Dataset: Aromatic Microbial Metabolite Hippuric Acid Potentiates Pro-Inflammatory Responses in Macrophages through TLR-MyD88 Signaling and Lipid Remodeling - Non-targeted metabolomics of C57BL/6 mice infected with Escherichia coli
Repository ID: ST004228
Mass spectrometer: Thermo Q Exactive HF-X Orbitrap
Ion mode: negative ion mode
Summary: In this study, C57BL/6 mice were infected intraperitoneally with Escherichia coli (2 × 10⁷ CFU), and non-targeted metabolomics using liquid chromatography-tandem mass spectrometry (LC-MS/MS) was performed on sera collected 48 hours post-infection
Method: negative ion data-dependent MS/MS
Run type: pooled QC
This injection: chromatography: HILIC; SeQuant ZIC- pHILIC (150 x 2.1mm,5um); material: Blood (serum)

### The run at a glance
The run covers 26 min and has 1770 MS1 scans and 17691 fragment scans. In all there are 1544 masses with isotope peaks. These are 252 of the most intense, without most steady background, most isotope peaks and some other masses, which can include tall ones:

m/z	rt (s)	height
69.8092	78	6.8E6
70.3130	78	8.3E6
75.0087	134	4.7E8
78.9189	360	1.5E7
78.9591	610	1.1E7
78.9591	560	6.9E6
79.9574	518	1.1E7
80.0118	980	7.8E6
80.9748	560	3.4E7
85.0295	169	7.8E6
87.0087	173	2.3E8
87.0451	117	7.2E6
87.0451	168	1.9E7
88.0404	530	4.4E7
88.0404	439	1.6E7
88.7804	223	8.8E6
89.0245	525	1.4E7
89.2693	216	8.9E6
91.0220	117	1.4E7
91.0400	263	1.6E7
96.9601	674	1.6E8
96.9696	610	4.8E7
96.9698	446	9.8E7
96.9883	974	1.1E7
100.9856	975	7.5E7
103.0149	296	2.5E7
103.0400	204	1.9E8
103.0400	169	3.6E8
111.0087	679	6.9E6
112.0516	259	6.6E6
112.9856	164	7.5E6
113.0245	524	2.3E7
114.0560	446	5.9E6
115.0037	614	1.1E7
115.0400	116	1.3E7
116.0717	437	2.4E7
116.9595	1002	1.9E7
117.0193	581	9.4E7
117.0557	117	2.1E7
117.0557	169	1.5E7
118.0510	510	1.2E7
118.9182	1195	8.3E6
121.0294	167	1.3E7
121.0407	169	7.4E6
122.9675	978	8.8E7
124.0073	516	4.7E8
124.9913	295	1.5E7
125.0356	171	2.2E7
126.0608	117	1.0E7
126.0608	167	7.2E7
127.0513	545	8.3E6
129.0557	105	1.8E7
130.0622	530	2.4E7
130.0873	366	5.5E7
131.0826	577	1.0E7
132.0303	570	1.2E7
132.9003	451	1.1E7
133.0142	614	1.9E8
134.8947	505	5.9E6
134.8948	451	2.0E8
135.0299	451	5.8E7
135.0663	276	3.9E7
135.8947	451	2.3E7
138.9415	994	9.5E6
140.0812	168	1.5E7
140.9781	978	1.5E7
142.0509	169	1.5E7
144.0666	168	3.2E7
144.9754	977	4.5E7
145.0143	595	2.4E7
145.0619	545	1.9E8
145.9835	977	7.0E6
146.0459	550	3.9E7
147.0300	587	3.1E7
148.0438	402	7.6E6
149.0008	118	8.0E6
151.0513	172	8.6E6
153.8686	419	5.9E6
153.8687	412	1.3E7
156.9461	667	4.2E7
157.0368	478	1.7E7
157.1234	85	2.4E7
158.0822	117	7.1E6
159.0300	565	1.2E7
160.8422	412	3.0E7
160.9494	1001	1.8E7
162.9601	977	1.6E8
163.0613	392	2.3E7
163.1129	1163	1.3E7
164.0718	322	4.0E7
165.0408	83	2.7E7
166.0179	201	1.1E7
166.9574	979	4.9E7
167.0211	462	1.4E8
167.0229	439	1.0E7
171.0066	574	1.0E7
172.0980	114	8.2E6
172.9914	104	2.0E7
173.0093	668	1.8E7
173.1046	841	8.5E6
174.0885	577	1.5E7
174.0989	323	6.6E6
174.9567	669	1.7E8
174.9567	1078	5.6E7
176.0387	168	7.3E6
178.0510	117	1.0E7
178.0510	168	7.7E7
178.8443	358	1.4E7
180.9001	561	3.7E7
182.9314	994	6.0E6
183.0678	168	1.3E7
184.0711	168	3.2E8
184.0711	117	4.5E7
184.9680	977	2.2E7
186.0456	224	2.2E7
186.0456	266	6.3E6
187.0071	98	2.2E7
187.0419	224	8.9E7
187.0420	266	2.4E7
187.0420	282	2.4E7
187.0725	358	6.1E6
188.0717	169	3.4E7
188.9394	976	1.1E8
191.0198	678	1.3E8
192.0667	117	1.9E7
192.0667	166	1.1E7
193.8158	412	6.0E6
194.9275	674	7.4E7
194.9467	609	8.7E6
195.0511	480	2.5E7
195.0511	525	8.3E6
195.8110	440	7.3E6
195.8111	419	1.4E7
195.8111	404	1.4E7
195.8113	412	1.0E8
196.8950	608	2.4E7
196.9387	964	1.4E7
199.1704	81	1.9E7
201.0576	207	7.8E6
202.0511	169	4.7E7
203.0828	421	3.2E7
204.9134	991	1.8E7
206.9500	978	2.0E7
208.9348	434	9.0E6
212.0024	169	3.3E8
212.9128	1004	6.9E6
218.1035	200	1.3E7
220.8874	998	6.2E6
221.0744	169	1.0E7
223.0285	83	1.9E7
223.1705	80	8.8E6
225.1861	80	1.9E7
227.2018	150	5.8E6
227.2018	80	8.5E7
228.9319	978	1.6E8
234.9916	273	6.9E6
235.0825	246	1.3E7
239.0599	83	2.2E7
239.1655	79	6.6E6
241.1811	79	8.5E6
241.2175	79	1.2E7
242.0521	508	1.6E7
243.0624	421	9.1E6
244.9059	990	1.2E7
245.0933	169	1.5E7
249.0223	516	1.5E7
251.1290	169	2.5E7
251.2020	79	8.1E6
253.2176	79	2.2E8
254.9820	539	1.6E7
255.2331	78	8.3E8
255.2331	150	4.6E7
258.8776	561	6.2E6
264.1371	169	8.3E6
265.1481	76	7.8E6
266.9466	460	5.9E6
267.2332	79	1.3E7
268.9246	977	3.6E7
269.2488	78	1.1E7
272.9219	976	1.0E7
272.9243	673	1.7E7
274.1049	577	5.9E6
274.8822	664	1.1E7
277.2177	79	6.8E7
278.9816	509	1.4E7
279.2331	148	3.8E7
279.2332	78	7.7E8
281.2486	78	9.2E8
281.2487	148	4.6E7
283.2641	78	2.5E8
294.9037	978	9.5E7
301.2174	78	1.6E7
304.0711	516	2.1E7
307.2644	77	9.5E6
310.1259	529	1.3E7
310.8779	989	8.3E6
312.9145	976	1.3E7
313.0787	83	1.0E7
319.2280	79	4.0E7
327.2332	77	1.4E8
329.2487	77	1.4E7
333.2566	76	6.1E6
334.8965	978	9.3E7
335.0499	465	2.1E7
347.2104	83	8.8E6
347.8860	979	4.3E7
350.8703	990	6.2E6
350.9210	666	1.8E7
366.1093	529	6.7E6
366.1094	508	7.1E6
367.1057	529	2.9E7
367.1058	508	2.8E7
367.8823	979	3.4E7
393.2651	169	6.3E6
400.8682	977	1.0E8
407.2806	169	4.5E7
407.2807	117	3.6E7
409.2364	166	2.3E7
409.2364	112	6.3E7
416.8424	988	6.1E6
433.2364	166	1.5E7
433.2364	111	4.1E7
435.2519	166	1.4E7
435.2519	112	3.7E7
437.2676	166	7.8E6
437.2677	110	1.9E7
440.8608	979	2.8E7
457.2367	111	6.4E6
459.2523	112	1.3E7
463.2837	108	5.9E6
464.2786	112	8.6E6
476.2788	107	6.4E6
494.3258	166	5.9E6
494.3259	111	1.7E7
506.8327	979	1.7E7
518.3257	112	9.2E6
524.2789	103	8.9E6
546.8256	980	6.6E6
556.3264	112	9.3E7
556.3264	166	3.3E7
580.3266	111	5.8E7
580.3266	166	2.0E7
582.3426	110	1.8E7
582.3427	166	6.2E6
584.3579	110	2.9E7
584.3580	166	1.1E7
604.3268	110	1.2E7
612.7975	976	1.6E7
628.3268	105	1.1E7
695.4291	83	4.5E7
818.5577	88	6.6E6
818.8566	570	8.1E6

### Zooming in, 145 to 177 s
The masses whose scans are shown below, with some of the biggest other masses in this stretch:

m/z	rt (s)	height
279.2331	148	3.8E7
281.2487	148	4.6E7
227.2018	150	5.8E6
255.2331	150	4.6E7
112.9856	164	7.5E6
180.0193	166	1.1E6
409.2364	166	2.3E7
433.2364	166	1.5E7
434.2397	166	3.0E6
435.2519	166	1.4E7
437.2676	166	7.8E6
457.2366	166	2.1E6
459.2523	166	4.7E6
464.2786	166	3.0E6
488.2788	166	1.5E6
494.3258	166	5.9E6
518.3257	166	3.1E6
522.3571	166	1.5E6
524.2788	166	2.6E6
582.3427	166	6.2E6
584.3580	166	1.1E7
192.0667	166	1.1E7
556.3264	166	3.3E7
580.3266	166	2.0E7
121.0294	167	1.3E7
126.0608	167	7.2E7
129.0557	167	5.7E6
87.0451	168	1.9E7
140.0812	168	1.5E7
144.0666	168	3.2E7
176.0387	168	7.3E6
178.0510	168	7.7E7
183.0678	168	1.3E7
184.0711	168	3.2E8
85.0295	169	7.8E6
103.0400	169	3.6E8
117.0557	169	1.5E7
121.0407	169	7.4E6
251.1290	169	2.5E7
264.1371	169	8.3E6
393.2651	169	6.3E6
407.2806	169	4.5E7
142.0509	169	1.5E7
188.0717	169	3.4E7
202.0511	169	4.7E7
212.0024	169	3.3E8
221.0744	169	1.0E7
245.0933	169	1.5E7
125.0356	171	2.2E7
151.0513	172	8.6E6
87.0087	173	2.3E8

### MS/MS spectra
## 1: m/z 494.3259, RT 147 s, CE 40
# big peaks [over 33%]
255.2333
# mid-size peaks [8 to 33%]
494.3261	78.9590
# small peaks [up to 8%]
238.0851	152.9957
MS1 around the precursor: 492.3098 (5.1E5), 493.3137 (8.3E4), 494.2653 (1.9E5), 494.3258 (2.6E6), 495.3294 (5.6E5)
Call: Composition C24H49NO7P-; not identified further. Estimated probability 0.99. Likely class: Glycerophospholipids.
Fragment ions: 494.3261: precursor; 255.2333: C16H31O2-; 238.0851: C8H17NO5P-; 78.9590: O3P-

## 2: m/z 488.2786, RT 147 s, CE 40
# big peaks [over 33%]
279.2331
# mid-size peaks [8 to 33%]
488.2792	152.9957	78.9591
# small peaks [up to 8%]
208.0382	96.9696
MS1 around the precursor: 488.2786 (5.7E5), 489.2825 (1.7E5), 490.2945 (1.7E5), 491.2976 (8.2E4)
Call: Formula C24H44NO7P ([M-H]-), rings plus double bonds: 4. No structure assigned.
Fragment ions: 488.2792: precursor; 279.2331: C18H31O2-; 208.0382: C6H11NO5P-; 152.9957: C3H6O5P-; 78.9591: O3P-

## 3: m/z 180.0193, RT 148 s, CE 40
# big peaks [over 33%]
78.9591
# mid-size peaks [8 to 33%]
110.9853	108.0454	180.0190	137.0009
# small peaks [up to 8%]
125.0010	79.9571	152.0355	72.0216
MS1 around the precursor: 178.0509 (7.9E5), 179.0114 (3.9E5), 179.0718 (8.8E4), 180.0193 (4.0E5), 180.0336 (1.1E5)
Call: Likely inorganic or metal-containing ion. Estimated probability 0.80.

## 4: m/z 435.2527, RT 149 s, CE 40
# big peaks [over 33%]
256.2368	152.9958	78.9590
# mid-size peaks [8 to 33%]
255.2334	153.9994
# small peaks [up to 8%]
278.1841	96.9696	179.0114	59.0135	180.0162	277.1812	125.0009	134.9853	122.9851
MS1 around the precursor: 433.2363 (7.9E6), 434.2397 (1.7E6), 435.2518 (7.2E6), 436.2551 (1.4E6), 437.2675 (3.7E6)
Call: Best ion formula, uncertain: C21H40O7P-. Estimated probability 0.82. Likely class: Glycerophospholipids.
Fragment ions: 255.2334: C16H31O2-; 179.0114: C5H8O5P-; 152.9958: C3H6O5P-; 96.9696: H2O4P-; 78.9590: O3P-; 59.0135: C2H3O2-

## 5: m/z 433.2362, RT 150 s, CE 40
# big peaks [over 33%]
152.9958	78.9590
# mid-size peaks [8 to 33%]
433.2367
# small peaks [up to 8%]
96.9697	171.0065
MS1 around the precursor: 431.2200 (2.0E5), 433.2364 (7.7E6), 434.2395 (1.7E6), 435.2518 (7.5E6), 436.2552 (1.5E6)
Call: Composition C21H38O7P-; not identified further. Estimated probability 1.00. Likely class: Glycerophospholipids.
Fragment ions: 433.2367: precursor; 152.9958: C3H6O5P-; 78.9590: O3P-

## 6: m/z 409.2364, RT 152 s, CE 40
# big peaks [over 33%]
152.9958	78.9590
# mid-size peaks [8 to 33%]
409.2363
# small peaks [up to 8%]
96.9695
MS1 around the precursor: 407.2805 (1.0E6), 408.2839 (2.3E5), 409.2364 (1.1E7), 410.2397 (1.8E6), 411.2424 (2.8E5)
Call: Composition C19H38O7P-; not identified further. Estimated probability 1.00. Likely class: Glycerophospholipids.
Fragment ions: 409.2363: precursor; 152.9958: C3H6O5P-; 96.9695: H2O4P-; 78.9590: O3P-

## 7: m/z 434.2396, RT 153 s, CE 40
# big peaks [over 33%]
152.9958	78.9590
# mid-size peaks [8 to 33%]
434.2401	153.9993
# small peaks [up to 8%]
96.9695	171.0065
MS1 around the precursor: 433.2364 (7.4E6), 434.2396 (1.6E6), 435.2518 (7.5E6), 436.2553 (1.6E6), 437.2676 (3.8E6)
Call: Probably LPA 18:2, C21H39O7P, as [M-H]-. The selected precursor is its M+1 isotope peak. Estimated probability 0.72.

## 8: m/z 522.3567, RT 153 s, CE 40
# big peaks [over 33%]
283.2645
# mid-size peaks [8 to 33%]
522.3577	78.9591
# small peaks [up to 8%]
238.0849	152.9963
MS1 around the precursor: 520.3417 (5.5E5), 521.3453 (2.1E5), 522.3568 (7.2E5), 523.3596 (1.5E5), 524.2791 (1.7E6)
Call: Composition C26H53NO7P-; not identified further. Estimated probability 1.00. Likely class: Glycerophospholipids.
Fragment ions: 522.3577: precursor; 283.2645: C18H35O2-; 238.0849: C8H17NO5P-; 78.9591: O3P-

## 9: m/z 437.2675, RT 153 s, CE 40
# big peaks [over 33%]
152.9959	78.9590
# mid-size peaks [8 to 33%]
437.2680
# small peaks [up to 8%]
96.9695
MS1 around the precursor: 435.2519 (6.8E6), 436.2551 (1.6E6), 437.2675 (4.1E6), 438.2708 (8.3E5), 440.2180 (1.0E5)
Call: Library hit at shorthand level: LPA 18:0 | C21H43O7P | [M-H]-. Branching and the place of the chain on the backbone are not determined. Class: lysophosphatidic acid.
Fragment ions: 437.2680: precursor; 152.9959: C3H6O5P-; 96.9695: H2O4P-; 78.9590: O3P-

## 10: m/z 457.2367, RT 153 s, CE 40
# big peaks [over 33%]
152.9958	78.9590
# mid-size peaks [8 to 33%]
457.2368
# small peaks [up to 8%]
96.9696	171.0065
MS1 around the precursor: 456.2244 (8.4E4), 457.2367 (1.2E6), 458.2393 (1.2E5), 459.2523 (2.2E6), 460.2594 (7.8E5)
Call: Composition C23H38O7P-; not identified further. Estimated probability 0.98. Likely class: Glycerophospholipids.
Fragment ions: 457.2368: precursor; 152.9958: C3H6O5P-; 96.9696: H2O4P-; 78.9590: O3P-

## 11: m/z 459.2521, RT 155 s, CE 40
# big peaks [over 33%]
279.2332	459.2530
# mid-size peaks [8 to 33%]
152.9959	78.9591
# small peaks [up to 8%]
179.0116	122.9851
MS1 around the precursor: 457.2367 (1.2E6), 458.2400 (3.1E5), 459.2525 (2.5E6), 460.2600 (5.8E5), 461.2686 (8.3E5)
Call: Best ion formula, uncertain: C23H40O7P-. Estimated probability 0.50.
Fragment ions: 459.2530: precursor; 279.2332: C18H31O2-; 179.0116: C5H8O5P-; 152.9959: C3H6O5P-; 78.9591: O3P-

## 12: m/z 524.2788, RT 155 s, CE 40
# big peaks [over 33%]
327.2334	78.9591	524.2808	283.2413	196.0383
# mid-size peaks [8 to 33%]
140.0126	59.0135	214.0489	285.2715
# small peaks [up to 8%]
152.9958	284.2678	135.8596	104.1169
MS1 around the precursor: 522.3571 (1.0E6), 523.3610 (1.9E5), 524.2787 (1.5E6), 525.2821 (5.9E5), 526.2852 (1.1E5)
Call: LPE 22:6, C27H44NO7P, [M-H]-; lysophosphatidylethanolamine by its class-specific fragments. The chain is known only by its carbons and double bonds.
Fragment ions: 524.2808: precursor; 327.2334: C22H31O2-; 214.0489: C5H13NO6P-; 196.0383: C5H11NO5P-; 152.9958: C3H6O5P-; 140.0126: C2H7NO4P-; 78.9591: O3P-; 59.0135: C2H3O2-

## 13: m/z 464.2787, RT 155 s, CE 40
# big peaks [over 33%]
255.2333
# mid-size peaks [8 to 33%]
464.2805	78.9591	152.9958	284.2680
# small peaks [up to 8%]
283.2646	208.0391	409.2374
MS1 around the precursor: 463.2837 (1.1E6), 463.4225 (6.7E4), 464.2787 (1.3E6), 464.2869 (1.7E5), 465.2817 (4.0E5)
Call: Ion C22H43NO7P-, likely [M-H]- of C22H44NO7P; structure open. Estimated probability 0.76. Likely class: Glycerophospholipids.
Fragment ions: 464.2805: precursor; 283.2646: C18H35O2-; 255.2333: C16H31O2-; 152.9958: C3H6O5P-; 78.9591: O3P-

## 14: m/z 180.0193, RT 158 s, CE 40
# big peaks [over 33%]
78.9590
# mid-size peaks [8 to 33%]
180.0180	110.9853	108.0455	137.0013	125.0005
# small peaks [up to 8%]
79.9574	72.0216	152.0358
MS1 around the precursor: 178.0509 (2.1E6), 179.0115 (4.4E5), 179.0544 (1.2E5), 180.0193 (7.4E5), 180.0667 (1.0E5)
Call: Likely inorganic or metal-containing ion. Estimated probability 0.80.

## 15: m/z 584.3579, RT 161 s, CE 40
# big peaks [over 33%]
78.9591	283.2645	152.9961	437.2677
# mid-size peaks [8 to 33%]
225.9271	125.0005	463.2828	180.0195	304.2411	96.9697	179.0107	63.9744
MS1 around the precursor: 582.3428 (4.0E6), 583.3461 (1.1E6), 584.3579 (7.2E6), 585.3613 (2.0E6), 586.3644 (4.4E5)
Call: Tentative formulas, best first: C27H55NO10P- 0.88. Assuming C27H55NO10P-: peaks explained: 463.2828 C23H44O7P-, 437.2677 C21H42O7P-, 283.2645 C18H35O2-, 179.0107 C5H8O5P-, 152.9961 C3H6O5P-, 125.0005 C2H6O4P-, 96.9697 H2O4P-, 78.9591 O3P-. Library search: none.

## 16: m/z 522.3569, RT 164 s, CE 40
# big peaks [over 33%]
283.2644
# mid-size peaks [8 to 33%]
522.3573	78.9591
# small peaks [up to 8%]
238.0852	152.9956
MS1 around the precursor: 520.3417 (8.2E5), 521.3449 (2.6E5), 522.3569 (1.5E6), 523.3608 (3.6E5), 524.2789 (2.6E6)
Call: Tentatively the lipid LPC 18:0 (C26H54NO7P, [M-H]-). Estimated probability 0.56.
Fragment ions: 522.3573: precursor; 283.2644: C18H35O2-; 238.0852: C8H17NO5P-; 78.9591: O3P-

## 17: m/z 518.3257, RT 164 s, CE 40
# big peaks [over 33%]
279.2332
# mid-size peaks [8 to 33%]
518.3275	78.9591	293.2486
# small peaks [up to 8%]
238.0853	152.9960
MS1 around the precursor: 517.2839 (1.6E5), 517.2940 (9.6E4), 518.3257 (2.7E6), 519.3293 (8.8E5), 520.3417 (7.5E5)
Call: Tentatively the lipid LPC 18:2 (C26H50NO7P, [M-H]-). Estimated probability 0.65.
Fragment ions: 518.3275: precursor; 293.2486: C19H33O2-; 279.2332: C18H31O2-; 238.0853: C8H17NO5P-; 78.9591: O3P-

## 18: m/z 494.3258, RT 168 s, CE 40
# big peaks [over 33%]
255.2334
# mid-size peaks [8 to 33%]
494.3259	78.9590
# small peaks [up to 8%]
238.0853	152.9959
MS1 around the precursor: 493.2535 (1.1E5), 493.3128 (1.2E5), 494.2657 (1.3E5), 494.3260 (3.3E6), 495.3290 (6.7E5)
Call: Ion C24H49NO7P-, likely [M-H]- of C24H50NO7P; structure open. Estimated probability 0.99. Likely class: Glycerophospholipids.
Fragment ions: 494.3259: precursor; 255.2334: C16H31O2-; 238.0853: C8H17NO5P-; 78.9590: O3P-

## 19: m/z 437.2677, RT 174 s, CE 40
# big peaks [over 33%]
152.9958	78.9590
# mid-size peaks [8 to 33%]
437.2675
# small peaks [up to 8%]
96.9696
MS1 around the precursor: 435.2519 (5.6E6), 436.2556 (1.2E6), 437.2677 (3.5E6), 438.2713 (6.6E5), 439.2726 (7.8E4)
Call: C21H43O7P, seen as [M-H]-: LPA 18:0. The spectrum gives chain length, not branching or attachment site. Belongs to lysophosphatidic acid.
Fragment ions: 437.2675: precursor; 152.9958: C3H6O5P-; 96.9696: H2O4P-; 78.9590: O3P-

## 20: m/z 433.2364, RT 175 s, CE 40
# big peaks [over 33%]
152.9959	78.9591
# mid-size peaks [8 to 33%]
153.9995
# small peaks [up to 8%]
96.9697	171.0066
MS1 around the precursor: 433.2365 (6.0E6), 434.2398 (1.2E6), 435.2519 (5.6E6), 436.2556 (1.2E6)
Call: Composition C21H38O7P-; not identified further. Estimated probability 1.00. Likely class: Glycerophospholipids.
Fragment ions: 152.9959: C3H6O5P-; 96.9697: H2O4P-; 78.9591: O3P-

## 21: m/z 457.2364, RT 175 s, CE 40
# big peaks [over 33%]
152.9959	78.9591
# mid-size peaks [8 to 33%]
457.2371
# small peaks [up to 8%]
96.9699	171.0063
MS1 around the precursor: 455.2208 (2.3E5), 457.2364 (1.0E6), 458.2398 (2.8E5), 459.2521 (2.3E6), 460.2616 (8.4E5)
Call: Composition C23H38O7P-; not identified further. Estimated probability 0.98. Likely class: Glycerophospholipids.
Fragment ions: 457.2371: precursor; 152.9959: C3H6O5P-; 96.9699: H2O4P-; 78.9591: O3P-

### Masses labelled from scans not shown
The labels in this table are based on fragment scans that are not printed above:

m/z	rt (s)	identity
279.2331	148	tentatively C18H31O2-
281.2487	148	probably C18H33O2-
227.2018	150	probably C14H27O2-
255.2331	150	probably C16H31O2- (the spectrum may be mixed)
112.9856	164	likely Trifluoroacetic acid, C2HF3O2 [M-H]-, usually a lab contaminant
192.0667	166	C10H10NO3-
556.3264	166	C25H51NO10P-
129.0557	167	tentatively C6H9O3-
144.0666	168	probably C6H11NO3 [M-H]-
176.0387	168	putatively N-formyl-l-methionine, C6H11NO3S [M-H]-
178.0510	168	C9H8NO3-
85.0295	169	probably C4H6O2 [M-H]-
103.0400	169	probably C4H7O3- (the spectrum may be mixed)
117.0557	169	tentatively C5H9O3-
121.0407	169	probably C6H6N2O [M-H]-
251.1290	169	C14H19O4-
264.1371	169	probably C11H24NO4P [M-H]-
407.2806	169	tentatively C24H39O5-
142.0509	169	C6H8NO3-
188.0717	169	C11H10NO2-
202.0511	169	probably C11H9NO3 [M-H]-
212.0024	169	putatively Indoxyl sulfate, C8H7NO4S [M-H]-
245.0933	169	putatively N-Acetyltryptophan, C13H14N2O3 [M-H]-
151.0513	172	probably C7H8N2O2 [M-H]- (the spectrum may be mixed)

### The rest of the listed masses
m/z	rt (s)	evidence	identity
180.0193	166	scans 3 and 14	probably an inorganic or metal-containing ion
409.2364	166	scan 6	C19H38O7P-
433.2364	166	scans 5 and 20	C21H38O7P-
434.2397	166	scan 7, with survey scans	probably an isotope peak of 433.2364
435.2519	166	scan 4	tentatively C21H40O7P-
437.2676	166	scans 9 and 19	putatively LPA 18:0, C21H43O7P [M-H]-
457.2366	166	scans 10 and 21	C23H38O7P-
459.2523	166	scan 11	tentatively C23H40O7P-
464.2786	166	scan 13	probably C22H44NO7P [M-H]-
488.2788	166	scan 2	probably C24H44NO7P [M-H]-
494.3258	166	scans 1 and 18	probably C24H50NO7P [M-H]-
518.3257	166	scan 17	tentatively LPC 18:2, C26H50NO7P [M-H]-
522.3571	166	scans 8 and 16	tentatively LPC 18:0, C26H54NO7P [M-H]-
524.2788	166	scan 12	LPE 22:6, C27H44NO7P [M-H]-
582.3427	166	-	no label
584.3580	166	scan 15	no label
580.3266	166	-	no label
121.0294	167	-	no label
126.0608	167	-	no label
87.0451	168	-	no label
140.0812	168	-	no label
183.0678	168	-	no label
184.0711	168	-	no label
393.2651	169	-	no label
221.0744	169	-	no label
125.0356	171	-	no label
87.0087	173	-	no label